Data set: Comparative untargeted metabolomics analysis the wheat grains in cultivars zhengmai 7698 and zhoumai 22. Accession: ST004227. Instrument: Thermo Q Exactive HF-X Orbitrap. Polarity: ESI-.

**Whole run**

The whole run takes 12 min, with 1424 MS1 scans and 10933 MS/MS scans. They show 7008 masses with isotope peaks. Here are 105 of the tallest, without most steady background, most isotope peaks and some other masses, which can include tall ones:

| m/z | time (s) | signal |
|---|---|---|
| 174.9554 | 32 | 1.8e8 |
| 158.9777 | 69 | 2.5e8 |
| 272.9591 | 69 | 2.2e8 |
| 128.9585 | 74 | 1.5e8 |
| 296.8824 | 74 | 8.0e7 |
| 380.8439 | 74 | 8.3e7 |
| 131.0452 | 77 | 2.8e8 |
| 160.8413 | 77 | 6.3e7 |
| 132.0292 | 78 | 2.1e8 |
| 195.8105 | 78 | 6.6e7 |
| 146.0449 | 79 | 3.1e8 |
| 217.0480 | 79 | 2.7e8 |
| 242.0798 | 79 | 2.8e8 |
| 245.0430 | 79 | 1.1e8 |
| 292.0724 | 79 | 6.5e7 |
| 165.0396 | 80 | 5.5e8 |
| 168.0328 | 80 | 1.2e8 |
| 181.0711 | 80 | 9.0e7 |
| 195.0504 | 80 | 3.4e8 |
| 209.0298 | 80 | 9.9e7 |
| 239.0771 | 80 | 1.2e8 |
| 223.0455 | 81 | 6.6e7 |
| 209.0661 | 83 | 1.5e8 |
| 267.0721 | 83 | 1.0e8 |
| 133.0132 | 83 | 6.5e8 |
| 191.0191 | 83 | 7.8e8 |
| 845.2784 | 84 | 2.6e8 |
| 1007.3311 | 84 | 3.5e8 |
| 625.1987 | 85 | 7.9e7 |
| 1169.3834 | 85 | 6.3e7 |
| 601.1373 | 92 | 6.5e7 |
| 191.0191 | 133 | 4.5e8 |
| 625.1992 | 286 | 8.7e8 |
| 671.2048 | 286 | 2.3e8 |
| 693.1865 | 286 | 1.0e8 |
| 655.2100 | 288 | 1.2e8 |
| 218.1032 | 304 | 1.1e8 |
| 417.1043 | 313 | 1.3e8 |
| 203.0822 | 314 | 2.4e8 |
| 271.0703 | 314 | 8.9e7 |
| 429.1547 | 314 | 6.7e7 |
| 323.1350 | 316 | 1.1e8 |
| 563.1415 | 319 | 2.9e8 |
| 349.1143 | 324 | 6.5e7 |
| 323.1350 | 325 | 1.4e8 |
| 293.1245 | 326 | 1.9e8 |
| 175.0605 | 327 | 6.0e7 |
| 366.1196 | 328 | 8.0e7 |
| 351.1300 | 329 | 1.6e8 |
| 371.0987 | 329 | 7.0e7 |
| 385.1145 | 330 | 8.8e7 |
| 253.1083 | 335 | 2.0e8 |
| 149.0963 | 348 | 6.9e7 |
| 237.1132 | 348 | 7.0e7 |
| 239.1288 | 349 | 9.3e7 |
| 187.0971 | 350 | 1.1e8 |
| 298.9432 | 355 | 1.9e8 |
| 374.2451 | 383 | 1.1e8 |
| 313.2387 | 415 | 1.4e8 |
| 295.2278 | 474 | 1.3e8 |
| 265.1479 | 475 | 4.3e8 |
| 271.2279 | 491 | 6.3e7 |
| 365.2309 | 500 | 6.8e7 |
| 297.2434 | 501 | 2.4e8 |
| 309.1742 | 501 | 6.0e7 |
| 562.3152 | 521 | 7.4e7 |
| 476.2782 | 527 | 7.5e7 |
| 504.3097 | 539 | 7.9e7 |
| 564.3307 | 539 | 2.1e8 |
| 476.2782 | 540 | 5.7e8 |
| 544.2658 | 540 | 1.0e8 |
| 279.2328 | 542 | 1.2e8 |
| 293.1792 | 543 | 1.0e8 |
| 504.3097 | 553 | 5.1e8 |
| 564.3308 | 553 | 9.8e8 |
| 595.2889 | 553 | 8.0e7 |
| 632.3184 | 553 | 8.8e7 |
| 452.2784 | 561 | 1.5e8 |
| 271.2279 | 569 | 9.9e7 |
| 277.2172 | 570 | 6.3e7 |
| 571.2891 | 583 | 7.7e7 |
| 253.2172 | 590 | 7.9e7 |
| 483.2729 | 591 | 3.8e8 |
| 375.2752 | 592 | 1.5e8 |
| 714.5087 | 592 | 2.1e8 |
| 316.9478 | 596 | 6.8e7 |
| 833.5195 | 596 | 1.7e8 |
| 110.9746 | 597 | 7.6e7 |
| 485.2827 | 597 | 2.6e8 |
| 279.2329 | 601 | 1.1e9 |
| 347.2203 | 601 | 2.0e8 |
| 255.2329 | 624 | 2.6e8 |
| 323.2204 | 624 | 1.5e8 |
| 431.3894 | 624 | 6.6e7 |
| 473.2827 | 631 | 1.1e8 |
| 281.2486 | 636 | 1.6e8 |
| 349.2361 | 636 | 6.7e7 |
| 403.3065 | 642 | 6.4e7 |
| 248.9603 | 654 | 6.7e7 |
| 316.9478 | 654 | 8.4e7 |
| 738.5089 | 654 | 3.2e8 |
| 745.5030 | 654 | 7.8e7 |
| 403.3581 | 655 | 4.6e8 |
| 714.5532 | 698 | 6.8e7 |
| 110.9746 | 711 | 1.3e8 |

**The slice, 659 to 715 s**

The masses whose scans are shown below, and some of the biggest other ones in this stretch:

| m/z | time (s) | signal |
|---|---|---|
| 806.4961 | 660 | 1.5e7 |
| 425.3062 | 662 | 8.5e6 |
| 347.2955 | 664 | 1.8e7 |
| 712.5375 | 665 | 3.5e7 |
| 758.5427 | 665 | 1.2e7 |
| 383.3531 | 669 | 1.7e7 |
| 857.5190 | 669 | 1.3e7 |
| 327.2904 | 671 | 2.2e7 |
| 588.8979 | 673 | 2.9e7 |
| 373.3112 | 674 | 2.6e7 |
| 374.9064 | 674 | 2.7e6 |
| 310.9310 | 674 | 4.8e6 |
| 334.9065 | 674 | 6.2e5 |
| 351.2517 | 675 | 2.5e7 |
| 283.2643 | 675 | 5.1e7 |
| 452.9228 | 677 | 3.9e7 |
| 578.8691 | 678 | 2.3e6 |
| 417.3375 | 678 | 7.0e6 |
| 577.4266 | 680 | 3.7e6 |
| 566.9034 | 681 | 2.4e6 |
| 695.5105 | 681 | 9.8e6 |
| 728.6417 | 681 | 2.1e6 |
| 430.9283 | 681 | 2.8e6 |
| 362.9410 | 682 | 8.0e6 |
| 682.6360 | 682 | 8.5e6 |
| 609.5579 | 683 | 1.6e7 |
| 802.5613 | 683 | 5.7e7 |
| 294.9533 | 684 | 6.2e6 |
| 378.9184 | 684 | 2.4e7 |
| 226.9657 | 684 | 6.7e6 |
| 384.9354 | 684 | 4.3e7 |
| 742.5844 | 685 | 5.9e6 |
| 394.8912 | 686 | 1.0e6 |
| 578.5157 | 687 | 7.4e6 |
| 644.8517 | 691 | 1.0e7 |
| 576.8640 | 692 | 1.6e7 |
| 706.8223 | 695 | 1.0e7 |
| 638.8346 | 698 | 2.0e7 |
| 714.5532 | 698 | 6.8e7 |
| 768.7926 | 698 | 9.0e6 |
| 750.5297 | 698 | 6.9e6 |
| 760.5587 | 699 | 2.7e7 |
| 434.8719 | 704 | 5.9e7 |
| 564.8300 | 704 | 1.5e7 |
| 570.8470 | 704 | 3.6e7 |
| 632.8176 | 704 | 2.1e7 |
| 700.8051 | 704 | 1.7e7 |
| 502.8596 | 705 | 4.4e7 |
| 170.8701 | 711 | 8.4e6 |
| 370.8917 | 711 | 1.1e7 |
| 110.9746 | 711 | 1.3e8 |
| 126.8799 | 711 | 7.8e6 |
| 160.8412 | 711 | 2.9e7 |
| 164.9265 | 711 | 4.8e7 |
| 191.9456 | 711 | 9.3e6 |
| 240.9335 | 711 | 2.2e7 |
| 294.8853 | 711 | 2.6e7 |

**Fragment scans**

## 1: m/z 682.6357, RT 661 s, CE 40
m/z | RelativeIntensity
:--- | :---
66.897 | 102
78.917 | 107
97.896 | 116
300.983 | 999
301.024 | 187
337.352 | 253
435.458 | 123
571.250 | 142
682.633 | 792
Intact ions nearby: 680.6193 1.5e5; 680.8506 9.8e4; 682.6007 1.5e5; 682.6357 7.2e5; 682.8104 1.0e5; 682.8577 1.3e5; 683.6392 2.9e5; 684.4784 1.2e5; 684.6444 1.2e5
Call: Ion formula probably C42H84NO5-. Some main peaks are unassigned, so the spectrum may be mixed.

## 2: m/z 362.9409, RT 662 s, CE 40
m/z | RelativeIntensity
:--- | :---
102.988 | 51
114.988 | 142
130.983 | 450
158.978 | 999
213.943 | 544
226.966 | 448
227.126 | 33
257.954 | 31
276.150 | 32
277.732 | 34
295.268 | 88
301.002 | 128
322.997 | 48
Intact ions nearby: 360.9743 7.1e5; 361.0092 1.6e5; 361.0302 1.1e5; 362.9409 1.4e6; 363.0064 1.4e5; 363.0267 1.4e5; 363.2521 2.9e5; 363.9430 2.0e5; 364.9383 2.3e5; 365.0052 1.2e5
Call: Likely inorganic or metal-containing ion.

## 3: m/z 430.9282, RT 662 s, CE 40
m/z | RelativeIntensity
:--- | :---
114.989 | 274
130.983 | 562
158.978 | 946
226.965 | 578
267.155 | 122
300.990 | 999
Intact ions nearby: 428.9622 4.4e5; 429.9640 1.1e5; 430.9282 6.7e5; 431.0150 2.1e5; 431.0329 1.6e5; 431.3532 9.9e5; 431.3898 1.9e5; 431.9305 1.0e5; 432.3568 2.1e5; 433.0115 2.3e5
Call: Likely inorganic or metal-containing ion. The spectrum may be mixed.

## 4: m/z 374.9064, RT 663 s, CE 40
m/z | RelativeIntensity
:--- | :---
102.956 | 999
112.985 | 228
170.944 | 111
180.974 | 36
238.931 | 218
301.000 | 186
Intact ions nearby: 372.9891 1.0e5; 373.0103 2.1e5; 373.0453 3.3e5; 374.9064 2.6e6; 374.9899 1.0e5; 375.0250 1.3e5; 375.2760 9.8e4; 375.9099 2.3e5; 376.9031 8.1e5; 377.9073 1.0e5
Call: Probably not a sample metabolite as such: salt cluster ion, C5H5O10ClNa5-.

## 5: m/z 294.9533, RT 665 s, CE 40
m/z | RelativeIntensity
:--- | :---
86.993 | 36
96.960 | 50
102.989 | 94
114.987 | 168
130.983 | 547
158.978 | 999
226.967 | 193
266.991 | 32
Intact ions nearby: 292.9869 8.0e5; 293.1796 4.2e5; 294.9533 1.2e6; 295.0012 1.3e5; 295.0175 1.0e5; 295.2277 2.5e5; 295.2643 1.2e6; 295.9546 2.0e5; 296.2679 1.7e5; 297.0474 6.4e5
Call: Likely inorganic or metal-containing ion. The spectrum may be mixed.

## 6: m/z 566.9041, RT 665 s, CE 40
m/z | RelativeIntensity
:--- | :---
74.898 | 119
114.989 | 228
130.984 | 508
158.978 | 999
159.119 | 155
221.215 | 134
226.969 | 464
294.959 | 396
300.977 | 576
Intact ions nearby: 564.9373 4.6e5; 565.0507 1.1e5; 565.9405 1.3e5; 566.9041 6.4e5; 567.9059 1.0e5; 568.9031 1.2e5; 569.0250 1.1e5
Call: Likely inorganic or metal-containing ion.

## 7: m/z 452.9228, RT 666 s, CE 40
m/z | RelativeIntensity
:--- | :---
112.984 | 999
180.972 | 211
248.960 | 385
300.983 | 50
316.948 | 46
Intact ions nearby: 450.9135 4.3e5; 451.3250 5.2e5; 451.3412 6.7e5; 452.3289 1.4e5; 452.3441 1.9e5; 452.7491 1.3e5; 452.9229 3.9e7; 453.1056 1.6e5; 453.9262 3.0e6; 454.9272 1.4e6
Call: Likely inorganic or metal-containing ion.

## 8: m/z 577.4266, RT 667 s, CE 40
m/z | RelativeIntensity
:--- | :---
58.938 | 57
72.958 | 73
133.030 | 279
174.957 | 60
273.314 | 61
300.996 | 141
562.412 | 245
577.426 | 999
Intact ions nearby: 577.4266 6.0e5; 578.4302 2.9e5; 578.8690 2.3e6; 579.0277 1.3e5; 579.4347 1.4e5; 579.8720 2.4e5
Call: The ion is C38H57O4-. This scan alone may not settle the call.

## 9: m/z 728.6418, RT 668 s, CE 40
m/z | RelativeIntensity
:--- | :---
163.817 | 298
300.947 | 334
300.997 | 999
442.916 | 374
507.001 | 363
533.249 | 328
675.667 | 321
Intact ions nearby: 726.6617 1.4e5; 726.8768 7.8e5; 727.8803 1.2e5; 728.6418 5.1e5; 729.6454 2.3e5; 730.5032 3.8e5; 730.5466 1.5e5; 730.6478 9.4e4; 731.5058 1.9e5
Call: Ion formula probably C43H86NO7-. This ion alone may not settle the call. Some main peaks are unassigned, so the spectrum may be mixed.

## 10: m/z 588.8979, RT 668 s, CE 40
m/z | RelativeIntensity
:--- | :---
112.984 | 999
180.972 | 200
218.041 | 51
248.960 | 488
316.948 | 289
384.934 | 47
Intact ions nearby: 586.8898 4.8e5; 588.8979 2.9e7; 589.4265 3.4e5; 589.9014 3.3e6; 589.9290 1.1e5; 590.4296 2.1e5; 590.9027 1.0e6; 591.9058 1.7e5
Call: Likely inorganic or metal-containing ion.

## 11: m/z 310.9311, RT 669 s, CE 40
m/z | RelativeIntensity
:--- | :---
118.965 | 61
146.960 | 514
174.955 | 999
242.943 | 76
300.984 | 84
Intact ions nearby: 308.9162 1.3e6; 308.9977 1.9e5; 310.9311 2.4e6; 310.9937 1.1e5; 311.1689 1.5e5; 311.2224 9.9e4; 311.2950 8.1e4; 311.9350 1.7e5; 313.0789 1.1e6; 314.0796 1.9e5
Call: Likely inorganic or metal-containing ion.

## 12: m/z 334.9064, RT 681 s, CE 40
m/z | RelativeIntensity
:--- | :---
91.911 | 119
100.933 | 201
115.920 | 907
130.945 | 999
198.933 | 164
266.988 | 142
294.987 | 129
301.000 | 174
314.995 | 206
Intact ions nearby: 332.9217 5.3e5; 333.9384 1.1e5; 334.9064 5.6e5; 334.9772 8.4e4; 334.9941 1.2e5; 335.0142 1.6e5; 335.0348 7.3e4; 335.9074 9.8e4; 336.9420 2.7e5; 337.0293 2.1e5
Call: Likely inorganic or metal-containing ion.

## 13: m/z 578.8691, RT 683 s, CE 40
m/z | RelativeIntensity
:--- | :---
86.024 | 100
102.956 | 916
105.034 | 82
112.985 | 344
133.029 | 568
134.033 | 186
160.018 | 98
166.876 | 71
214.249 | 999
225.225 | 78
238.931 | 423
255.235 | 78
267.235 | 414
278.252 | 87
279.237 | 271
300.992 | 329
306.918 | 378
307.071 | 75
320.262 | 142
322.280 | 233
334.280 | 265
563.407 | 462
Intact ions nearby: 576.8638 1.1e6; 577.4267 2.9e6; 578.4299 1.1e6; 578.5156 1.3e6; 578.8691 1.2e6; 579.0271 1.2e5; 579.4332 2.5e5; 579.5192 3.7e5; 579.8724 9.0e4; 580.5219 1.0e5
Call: Likely inorganic or metal-containing ion. This scan alone may not settle the call. The spectrum may be mixed.

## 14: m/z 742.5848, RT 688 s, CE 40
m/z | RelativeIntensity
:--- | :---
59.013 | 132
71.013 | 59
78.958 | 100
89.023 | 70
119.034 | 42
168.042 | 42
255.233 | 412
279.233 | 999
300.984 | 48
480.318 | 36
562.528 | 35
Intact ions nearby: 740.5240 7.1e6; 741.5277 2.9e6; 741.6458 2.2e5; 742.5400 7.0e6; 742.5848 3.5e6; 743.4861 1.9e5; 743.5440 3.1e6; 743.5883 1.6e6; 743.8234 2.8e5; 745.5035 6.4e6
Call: Ion formula probably C42H80NO9-. The spectrum may be mixed.

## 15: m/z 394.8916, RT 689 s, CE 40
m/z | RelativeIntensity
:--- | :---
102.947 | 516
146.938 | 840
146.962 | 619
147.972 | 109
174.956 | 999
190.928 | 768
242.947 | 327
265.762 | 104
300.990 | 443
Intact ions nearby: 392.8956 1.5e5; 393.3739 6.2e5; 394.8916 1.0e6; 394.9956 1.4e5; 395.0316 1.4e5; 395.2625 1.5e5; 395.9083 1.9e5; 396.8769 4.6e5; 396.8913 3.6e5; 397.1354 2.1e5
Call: Likely inorganic or metal-containing ion.

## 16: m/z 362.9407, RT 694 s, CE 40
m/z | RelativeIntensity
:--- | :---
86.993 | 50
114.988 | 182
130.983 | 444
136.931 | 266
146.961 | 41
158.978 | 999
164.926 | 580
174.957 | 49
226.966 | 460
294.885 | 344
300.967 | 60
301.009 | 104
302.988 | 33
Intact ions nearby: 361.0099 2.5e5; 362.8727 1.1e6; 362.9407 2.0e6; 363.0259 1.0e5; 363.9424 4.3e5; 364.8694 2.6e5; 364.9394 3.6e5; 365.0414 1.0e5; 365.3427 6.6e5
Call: Likely inorganic or metal-containing ion.

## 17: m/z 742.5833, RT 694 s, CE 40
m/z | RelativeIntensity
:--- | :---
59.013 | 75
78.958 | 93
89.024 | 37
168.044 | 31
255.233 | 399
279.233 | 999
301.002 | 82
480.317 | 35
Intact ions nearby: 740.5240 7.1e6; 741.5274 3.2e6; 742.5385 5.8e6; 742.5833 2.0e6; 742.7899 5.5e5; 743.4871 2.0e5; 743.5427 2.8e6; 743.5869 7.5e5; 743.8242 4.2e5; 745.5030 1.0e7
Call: Ion formula probably C42H80NO9-. The spectrum may be mixed.

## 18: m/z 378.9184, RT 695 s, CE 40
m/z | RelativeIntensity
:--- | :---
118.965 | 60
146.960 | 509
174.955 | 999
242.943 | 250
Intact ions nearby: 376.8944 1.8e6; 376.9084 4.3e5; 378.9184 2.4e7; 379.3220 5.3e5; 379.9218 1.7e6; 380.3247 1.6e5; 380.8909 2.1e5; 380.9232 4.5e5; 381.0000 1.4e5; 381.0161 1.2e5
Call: Likely inorganic or metal-containing ion.

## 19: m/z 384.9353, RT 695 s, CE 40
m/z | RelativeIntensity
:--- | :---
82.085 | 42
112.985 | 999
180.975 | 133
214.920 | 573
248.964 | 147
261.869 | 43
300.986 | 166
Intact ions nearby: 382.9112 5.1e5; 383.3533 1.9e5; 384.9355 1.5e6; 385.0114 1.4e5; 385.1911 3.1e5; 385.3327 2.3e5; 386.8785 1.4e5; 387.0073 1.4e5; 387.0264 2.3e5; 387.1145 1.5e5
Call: Probably not a sample metabolite as such: salt cluster ion, C6O6F9Na2-.

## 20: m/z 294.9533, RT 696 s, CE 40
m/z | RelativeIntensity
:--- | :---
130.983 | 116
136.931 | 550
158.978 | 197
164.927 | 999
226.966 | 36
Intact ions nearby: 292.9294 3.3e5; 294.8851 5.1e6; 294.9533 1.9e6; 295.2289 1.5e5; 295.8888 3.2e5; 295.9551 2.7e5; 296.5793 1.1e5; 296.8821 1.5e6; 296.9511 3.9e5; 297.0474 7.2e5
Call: Likely inorganic or metal-containing ion. The spectrum may be mixed.

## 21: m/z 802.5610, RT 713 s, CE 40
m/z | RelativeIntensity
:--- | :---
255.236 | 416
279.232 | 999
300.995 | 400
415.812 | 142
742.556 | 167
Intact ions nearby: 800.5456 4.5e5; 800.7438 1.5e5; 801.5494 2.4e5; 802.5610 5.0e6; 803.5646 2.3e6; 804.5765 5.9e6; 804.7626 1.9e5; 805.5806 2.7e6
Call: Tentatively the lipid PC 34:2 (C42H80NO8P, [M+HCOO]-).

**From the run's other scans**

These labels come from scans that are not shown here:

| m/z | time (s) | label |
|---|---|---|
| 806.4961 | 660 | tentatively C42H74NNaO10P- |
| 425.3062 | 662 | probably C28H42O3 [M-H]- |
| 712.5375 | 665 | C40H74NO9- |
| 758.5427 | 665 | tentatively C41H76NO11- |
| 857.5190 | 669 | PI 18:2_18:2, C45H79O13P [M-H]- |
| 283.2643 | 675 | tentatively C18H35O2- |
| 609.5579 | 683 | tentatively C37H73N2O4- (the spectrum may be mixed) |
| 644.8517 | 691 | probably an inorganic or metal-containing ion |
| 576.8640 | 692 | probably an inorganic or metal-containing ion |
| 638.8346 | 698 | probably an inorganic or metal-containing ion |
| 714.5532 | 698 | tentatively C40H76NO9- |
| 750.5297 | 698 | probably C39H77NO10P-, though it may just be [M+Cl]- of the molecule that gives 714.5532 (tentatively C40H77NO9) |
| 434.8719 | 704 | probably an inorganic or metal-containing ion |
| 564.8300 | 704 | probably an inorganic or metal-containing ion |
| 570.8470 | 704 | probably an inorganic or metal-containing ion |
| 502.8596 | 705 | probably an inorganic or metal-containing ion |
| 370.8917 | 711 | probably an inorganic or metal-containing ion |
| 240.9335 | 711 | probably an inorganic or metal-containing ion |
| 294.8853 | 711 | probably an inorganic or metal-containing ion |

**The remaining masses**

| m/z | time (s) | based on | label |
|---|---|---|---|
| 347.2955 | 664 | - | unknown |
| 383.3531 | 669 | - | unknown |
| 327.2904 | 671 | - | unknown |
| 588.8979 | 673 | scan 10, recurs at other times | probably an inorganic or metal-containing ion (perhaps background, or a peak's tail) |
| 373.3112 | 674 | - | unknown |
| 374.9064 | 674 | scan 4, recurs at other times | probably a salt cluster ion (perhaps background, or a peak's tail) |
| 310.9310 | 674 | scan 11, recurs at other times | probably an inorganic or metal-containing ion (perhaps background, or a peak's tail) |
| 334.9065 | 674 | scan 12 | probably an inorganic or metal-containing ion |
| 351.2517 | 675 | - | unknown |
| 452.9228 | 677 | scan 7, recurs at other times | probably an inorganic or metal-containing ion (perhaps background, or a peak's tail) |
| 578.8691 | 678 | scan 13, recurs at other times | probably an inorganic or metal-containing ion (perhaps background, or a peak's tail) |
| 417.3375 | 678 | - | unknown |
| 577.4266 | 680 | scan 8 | probably C38H57O4- |
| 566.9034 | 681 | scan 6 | probably an inorganic or metal-containing ion |
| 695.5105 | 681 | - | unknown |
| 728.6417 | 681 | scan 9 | tentatively C43H86NO7- (the spectrum may be mixed) |
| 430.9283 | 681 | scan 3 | probably an inorganic or metal-containing ion |
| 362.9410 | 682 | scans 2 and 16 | probably an inorganic or metal-containing ion |
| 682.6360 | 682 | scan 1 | tentatively C42H84NO5- (the spectrum may be mixed) |
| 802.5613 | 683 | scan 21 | tentatively PC 34:2, C42H80NO8P [M+HCOO]- |
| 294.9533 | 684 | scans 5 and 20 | probably an inorganic or metal-containing ion |
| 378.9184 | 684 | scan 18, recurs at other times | probably an inorganic or metal-containing ion (perhaps background, or a peak's tail) |
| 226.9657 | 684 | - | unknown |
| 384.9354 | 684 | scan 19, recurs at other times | probably a salt cluster ion (perhaps background, or a peak's tail) |
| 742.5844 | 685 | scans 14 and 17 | tentatively C42H80NO9- (the spectrum may be mixed) |
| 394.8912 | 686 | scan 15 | probably an inorganic or metal-containing ion |
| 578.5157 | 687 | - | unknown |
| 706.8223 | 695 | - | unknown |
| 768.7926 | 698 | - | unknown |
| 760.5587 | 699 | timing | probably [M+HCOO]- of the molecule that gives 714.5532 (tentatively C40H77NO9) |
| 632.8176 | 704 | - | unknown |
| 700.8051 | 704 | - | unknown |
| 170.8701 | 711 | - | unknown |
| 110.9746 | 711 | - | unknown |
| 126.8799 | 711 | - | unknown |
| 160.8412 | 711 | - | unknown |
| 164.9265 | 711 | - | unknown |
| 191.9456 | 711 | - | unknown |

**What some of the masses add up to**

- At 698 s, 2 masses probably come from one molecule, C40H77NO9: 714.5532 [M-H]- and 760.5587 [M+HCOO]-.